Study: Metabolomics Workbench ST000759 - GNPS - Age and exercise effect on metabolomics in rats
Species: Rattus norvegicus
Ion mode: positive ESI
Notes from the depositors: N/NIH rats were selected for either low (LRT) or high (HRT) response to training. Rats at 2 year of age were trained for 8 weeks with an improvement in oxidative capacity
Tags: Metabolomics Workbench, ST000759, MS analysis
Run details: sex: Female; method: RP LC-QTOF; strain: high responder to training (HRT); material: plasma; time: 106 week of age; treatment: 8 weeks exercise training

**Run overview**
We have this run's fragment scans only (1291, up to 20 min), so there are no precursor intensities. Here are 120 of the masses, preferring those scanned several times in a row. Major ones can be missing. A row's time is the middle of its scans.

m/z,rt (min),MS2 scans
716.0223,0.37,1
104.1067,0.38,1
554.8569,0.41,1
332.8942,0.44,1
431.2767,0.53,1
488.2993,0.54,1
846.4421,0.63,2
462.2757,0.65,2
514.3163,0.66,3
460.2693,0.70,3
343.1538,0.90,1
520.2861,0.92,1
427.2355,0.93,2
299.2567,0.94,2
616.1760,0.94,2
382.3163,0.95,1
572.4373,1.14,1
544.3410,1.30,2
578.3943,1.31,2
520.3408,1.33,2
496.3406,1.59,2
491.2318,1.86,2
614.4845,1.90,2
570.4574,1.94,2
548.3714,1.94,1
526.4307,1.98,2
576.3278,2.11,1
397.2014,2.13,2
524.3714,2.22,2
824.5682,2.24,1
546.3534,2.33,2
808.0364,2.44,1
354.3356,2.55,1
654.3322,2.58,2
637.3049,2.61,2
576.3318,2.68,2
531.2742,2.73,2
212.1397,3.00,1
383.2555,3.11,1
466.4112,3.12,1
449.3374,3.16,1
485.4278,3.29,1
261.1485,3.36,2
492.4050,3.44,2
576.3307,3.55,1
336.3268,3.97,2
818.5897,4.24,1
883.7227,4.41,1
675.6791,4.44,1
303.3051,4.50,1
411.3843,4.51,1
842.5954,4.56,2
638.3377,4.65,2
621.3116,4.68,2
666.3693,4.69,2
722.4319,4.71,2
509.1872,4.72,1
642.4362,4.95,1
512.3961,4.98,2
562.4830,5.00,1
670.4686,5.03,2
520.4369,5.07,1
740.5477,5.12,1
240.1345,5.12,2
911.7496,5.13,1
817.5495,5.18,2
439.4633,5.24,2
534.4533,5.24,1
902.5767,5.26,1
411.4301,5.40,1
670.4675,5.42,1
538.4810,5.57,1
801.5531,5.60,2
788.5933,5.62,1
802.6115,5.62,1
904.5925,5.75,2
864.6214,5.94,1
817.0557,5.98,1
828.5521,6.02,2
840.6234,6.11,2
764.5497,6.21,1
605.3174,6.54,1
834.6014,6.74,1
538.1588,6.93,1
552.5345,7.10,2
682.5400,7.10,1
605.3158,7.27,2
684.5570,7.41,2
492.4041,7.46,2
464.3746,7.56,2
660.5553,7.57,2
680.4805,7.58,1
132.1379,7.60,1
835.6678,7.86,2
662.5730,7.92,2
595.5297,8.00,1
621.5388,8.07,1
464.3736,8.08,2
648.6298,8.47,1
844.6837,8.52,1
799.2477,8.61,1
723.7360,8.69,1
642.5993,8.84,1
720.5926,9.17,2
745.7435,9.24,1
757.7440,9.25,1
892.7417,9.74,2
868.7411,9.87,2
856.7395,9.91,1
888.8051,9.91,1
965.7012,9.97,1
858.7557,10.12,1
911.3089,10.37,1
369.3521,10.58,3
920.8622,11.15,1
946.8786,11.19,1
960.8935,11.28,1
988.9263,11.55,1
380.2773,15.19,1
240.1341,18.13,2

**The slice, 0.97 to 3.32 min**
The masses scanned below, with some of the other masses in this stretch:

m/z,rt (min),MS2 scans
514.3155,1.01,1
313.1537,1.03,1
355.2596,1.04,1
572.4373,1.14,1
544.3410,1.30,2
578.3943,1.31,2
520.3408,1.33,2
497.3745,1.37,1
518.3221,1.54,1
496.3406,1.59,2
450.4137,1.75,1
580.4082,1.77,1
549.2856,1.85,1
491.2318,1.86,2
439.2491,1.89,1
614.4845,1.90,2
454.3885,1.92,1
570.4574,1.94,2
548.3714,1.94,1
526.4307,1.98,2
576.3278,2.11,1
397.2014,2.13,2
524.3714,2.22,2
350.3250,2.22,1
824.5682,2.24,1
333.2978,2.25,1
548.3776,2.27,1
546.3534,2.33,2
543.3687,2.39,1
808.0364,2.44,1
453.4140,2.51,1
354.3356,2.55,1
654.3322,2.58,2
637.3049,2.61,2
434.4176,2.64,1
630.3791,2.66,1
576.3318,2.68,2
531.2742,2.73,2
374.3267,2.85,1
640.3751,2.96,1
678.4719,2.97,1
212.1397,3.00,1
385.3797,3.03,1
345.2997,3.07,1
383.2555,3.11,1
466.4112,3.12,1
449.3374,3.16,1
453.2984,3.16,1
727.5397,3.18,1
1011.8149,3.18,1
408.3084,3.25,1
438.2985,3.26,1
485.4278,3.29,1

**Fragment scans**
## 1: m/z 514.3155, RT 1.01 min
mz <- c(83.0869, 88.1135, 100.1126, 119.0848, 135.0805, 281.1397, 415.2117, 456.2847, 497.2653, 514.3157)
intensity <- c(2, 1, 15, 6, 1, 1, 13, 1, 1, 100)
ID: Fragments with one fitting formula: 100.1126 C6H14N+. Ranked ion formulas (unconfirmed): C30H44NO6+ 0.35; C23H49NO9P+ 0.17. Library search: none.

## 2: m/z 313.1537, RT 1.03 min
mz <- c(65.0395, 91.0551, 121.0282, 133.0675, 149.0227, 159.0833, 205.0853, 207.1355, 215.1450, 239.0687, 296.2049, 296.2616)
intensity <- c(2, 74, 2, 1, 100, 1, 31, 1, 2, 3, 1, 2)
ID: Fragments with one fitting formula: 91.0551 C7H7+. Often a marker: 91.0551 (benzyl or tropylium); isomers are possible. Ranked ion formulas (unconfirmed): C18H21N2O3+ 0.31. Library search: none.

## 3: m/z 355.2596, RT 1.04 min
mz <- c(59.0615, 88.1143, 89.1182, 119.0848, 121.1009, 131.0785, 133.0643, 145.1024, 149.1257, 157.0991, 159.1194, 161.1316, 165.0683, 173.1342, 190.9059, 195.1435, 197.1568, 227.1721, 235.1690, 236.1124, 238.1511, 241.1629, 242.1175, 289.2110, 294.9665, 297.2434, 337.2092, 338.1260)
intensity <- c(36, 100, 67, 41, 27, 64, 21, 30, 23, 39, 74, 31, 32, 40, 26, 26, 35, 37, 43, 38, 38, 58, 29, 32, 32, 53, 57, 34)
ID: Fragments with one fitting formula: 145.1024 C11H13+, 121.1009 C9H13+, 59.0615 C2H7N2+. Formula: undetermined. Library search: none.

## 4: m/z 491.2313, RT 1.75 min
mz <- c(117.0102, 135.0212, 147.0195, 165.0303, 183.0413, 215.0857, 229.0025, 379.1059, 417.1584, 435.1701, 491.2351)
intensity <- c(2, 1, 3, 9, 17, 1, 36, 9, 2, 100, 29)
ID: Ion formula probably C23H41O7P2+. (p = 0.59).
Peaks:
491.2351: C23H41O7P2+ precursor
435.1701: C19H33O7P2+ (loss of C4H8)
379.1059: C15H25O7P2+
229.0025: C5H11O6P2+
165.0303: C5H10O4P+

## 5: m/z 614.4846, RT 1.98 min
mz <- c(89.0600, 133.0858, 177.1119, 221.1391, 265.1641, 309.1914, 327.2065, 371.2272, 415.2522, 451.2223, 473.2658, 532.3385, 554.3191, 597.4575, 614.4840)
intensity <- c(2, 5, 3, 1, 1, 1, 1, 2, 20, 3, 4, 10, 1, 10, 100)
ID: C31H68NO10+; most likely C31H64O10 as [M+NH4]+. No structure assigned. (p = 0.85).
Peaks:
614.4840: C31H68NO10+ precursor
597.4575: C31H65O10+ (loss of NH3)
415.2522: C18H39O10+
371.2272: C16H35O9+
309.1914: C14H29O7+
221.1391: C10H21O5+
177.1119: C8H17O4+
133.0858: C6H13O3+
89.0600: C4H9O2+
Candidates for C31H64O10 [M+NH4]+, with the chance of each:
CCCCCCCCCCCCCOCCOCCOCCOCCOCCOCCOCCOCCOCCO (0.17)
CC(C)CCCCCCCCCCOCCOCCOCCOCCOCCOCCOCCOCCOCCO (0.07)
CCCCCCCCCCCC(C)OCCOCCOCCOCCOCCOCCOCCOCCOCCO (in silico) (0.06)
none of these (0.70)

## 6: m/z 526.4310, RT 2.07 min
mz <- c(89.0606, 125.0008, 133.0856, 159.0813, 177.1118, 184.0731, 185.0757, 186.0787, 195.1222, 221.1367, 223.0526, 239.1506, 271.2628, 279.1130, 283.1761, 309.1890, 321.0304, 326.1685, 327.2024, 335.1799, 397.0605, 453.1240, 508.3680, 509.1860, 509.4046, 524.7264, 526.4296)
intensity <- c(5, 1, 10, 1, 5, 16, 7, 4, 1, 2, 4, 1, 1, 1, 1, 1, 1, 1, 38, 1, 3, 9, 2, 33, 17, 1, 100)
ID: Neutral losses: NH3 to 509.4046. Fragments with one fitting formula: 89.0606 C4H9O2+. Formula: undetermined. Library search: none.

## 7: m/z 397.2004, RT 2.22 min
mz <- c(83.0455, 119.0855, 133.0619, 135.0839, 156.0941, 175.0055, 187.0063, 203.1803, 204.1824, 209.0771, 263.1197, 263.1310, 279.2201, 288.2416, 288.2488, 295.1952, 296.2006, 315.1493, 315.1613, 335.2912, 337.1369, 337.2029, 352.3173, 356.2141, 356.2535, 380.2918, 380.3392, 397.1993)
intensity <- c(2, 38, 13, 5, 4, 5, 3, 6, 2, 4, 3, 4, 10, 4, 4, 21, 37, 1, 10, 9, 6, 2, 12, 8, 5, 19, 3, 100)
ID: Ion formula probably C24H29O5+. This scan alone may not settle the call.

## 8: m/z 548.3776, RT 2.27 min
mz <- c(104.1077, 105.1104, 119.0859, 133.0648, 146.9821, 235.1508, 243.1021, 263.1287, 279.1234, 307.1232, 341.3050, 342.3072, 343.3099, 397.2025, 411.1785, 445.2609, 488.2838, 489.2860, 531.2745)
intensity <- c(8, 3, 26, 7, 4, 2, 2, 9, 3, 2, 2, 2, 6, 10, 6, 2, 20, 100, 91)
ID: Fragments with one fitting formula: 119.0859 C9H11+, 104.1077 C5H14NO+. Formula: undetermined. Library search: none.

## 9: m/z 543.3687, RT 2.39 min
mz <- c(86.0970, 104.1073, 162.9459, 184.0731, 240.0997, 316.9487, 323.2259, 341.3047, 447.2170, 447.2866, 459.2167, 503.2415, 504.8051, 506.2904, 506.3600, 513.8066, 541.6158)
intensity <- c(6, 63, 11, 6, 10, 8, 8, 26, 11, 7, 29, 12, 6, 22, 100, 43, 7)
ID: Fragments with one fitting formula: 104.1073 C5H14NO+, 86.0970 C5H12N+. Often a marker: 104.1073 (choline); isomers are possible. Formula: undetermined. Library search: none.

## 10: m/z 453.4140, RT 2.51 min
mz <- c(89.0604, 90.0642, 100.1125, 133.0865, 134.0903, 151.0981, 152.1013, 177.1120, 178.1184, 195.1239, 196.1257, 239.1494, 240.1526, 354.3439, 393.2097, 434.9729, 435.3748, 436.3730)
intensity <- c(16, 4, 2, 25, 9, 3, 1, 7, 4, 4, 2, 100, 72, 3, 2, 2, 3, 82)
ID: Fragments with one fitting formula: 133.0865 C6H13O3+, 89.0604 C4H9O2+. Often a marker: 133.0865 (polyethylene glycol unit), 89.0604 (polyethylene glycol unit); isomers are possible. Formula: undetermined. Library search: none.

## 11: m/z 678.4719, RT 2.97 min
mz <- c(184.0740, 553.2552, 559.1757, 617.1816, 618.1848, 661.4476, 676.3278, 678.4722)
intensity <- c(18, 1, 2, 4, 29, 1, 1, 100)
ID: Ion formula probably C35H69NO9P+.

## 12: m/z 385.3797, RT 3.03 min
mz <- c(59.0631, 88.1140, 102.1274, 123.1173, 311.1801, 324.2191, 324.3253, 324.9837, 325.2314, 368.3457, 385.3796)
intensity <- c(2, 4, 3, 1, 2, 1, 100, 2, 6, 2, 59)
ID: Ranked ion formulas (unconfirmed): C23H49N2O2+ 0.50. If right, neutral C23H48N2O2, [M+H]+. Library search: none.

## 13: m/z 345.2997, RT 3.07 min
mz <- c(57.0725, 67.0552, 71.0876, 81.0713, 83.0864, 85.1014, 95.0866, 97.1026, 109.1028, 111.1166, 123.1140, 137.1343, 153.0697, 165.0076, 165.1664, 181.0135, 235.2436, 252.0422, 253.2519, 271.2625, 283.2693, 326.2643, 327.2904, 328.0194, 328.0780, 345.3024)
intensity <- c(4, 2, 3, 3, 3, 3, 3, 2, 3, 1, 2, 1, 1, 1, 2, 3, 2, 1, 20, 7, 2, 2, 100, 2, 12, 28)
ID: Tentatively the lipid MG 17:0 (C20H40O4, [M+H]+). (p = 0.62).
Peaks:
345.3024: C20H41O4+ precursor
327.2904: C20H39O3+ (loss of H2O)
271.2625: C17H35O2+ (loss of C3H6O2)
253.2519: C17H33O+ (loss of C3H8O3)

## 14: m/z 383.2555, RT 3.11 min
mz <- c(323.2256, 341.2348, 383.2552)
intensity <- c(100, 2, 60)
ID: Elutes with scan 13, and the two masses fit one molecule, C20H40O4, as [M+H]+ there and [M+K]+ here. That would make the ion C20H40KO4+.

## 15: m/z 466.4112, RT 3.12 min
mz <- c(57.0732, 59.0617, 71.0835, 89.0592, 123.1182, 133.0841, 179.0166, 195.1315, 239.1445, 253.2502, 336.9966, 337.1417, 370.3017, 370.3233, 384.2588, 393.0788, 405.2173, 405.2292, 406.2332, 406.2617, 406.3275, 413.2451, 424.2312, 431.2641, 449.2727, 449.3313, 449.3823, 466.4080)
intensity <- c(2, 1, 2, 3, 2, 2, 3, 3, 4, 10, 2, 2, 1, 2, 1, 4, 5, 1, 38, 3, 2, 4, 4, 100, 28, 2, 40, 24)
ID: C25H56NO6+; most likely C25H52O6 as [M+NH4]+. No structure assigned.

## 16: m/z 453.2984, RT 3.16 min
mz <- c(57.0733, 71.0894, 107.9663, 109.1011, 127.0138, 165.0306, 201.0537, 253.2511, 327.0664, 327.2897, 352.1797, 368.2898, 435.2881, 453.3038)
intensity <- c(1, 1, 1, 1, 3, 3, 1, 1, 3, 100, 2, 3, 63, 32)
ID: C22H46O7P+; most likely C22H45O7P as [M+H]+. No structure assigned. (p = 0.84). Likely class: Glycerophospholipids.
Peaks:
435.2881: C22H44O6P+ (loss of H2O)
327.2897: C20H39O3+
Candidates for C22H45O7P [M+H]+, with the chance of each:
CCCCCCCCCCCCCCCCC(=O)OCC(O)COP(=O)(OC)OC (in silico) (0.15)
none of these (0.85)

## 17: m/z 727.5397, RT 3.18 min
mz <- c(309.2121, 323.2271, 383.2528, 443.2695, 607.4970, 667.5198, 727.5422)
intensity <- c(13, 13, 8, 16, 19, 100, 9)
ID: Neutral losses: C2H4O2 to 667.5198. Ranked ion formulas (unconfirmed): C38H81O8P2+ 0.14. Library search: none.

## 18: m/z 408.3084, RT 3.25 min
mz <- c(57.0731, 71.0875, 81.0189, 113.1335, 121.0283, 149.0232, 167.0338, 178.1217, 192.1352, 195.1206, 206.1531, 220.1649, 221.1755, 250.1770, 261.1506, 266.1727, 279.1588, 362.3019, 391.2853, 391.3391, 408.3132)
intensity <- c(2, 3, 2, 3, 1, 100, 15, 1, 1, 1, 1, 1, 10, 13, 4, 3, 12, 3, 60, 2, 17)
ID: C24H42NO4+; most likely C24H38O4 as [M+NH4]+. No structure assigned. (p = 0.87). Likely class: Benzene and substituted derivatives.
Peaks:
408.3132: C24H42NO4+ precursor
391.2853: C24H39O4+ (loss of NH3)
279.1588: C16H23O4+
221.1755: C11H25O4+
167.0338: C8H7O4+
149.0232: C8H5O3+

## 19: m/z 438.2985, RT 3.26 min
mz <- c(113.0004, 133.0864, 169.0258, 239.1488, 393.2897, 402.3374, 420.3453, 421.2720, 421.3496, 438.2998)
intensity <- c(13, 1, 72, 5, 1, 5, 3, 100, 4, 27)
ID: Neutral losses: NH3 to 421.2720. Ranked ion formulas (unconfirmed): C21H45NO6P+ 0.81. Assuming C21H45NO6P+: assigned ions: 421.2720 C21H42O6P+, 169.0258 C4H10O5P+, 113.0004 CH6O4P+. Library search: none.

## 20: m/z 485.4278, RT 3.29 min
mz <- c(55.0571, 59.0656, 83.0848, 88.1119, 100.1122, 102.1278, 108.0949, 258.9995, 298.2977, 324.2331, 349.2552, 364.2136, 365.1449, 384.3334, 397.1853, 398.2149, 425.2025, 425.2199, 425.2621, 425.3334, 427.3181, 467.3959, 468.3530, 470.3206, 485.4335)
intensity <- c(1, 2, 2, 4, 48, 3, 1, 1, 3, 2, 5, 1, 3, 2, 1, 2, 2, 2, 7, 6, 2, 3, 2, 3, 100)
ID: Fragments with one fitting formula: 102.1278 C6H16N+, 100.1122 C6H14N+, 88.1119 C5H14N+. Formula: undetermined. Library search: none.

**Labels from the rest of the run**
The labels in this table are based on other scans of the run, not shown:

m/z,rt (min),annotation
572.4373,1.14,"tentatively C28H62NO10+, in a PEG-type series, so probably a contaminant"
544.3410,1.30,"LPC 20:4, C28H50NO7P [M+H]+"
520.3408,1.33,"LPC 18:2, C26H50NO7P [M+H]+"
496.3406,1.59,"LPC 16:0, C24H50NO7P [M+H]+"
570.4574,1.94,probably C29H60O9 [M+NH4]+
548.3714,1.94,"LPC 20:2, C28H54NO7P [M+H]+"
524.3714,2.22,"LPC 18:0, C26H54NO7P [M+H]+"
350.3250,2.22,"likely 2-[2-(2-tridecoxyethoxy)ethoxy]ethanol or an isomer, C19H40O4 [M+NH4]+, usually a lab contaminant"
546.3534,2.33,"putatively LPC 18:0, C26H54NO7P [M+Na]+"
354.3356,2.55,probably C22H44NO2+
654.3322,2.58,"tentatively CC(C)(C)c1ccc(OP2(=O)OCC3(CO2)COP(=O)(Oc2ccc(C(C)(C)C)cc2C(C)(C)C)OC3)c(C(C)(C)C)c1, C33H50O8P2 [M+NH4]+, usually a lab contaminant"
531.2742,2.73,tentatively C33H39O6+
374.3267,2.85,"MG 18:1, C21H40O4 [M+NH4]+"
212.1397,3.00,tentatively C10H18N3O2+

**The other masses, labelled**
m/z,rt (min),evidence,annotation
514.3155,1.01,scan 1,unknown
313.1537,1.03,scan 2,unknown
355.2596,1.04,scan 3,unknown
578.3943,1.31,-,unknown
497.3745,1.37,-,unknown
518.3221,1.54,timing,probably [M+Na]+ of the molecule that gives 496.3406 (LPC 16:0)
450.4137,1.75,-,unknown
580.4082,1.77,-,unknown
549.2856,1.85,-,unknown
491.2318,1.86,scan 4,tentatively C23H41O7P2+
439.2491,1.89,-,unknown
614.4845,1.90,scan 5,probably C31H64O10 [M+NH4]+
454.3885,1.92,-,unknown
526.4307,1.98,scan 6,unknown
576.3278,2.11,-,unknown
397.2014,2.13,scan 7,tentatively C24H29O5+
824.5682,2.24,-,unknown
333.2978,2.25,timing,"probably [M+H]+ of the molecule that gives 350.3250 (likely 2-[2-(2-tridecoxyethoxy)ethoxy]ethanol or an isomer), usually a lab contaminant"
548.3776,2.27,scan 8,unknown
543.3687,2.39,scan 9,unknown
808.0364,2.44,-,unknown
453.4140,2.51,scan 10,unknown
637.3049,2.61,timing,"probably [M+H]+ of the molecule that gives 654.3322 (C33H50O8P2), usually a lab contaminant"
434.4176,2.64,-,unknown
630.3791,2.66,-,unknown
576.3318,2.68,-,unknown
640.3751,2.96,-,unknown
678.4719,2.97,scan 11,tentatively C35H69NO9P+
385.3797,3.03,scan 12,unknown
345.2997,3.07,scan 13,"tentatively MG 17:0, C20H40O4 [M+H]+"
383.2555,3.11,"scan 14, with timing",probably [M+K]+ of the molecule that gives 345.2997 (tentatively MG 17:0)
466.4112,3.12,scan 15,probably C25H52O6 [M+NH4]+
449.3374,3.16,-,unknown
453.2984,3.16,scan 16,probably C22H45O7P [M+H]+
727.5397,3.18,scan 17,unknown
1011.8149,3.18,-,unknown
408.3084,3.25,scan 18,probably C24H38O4 [M+NH4]+
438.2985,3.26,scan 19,unknown
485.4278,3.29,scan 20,unknown

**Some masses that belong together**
- At 1.59 min, 2 masses probably come from one molecule, LPC 16:0 (C24H50NO7P): 496.3406 [M+H]+ and 518.3221 [M+Na]+.
- At 2.22 min, 2 masses probably come from one molecule, likely 2-[2-(2-tridecoxyethoxy)ethoxy]ethanol or an isomer (C19H40O4), usually a lab contaminant: 350.3250 [M+NH4]+ and 333.2978 [M+H]+.
- At 2.58 min, 2 masses probably come from one molecule, tentatively CC(C)(C)c1ccc(OP2(=O)OCC3(CO2)COP(=O)(Oc2ccc(C(C)(C)C)cc2C(C)(C)C)OC3)c(C(C)(C)C)c1 (C33H50O8P2), usually a lab contaminant: 654.3322 [M+NH4]+ and 637.3049 [M+H]+.
- At 3.07 min, 2 masses probably come from one molecule, tentatively MG 17:0 (C20H40O4): 345.2997 [M+H]+ and 383.2555 [M+K]+.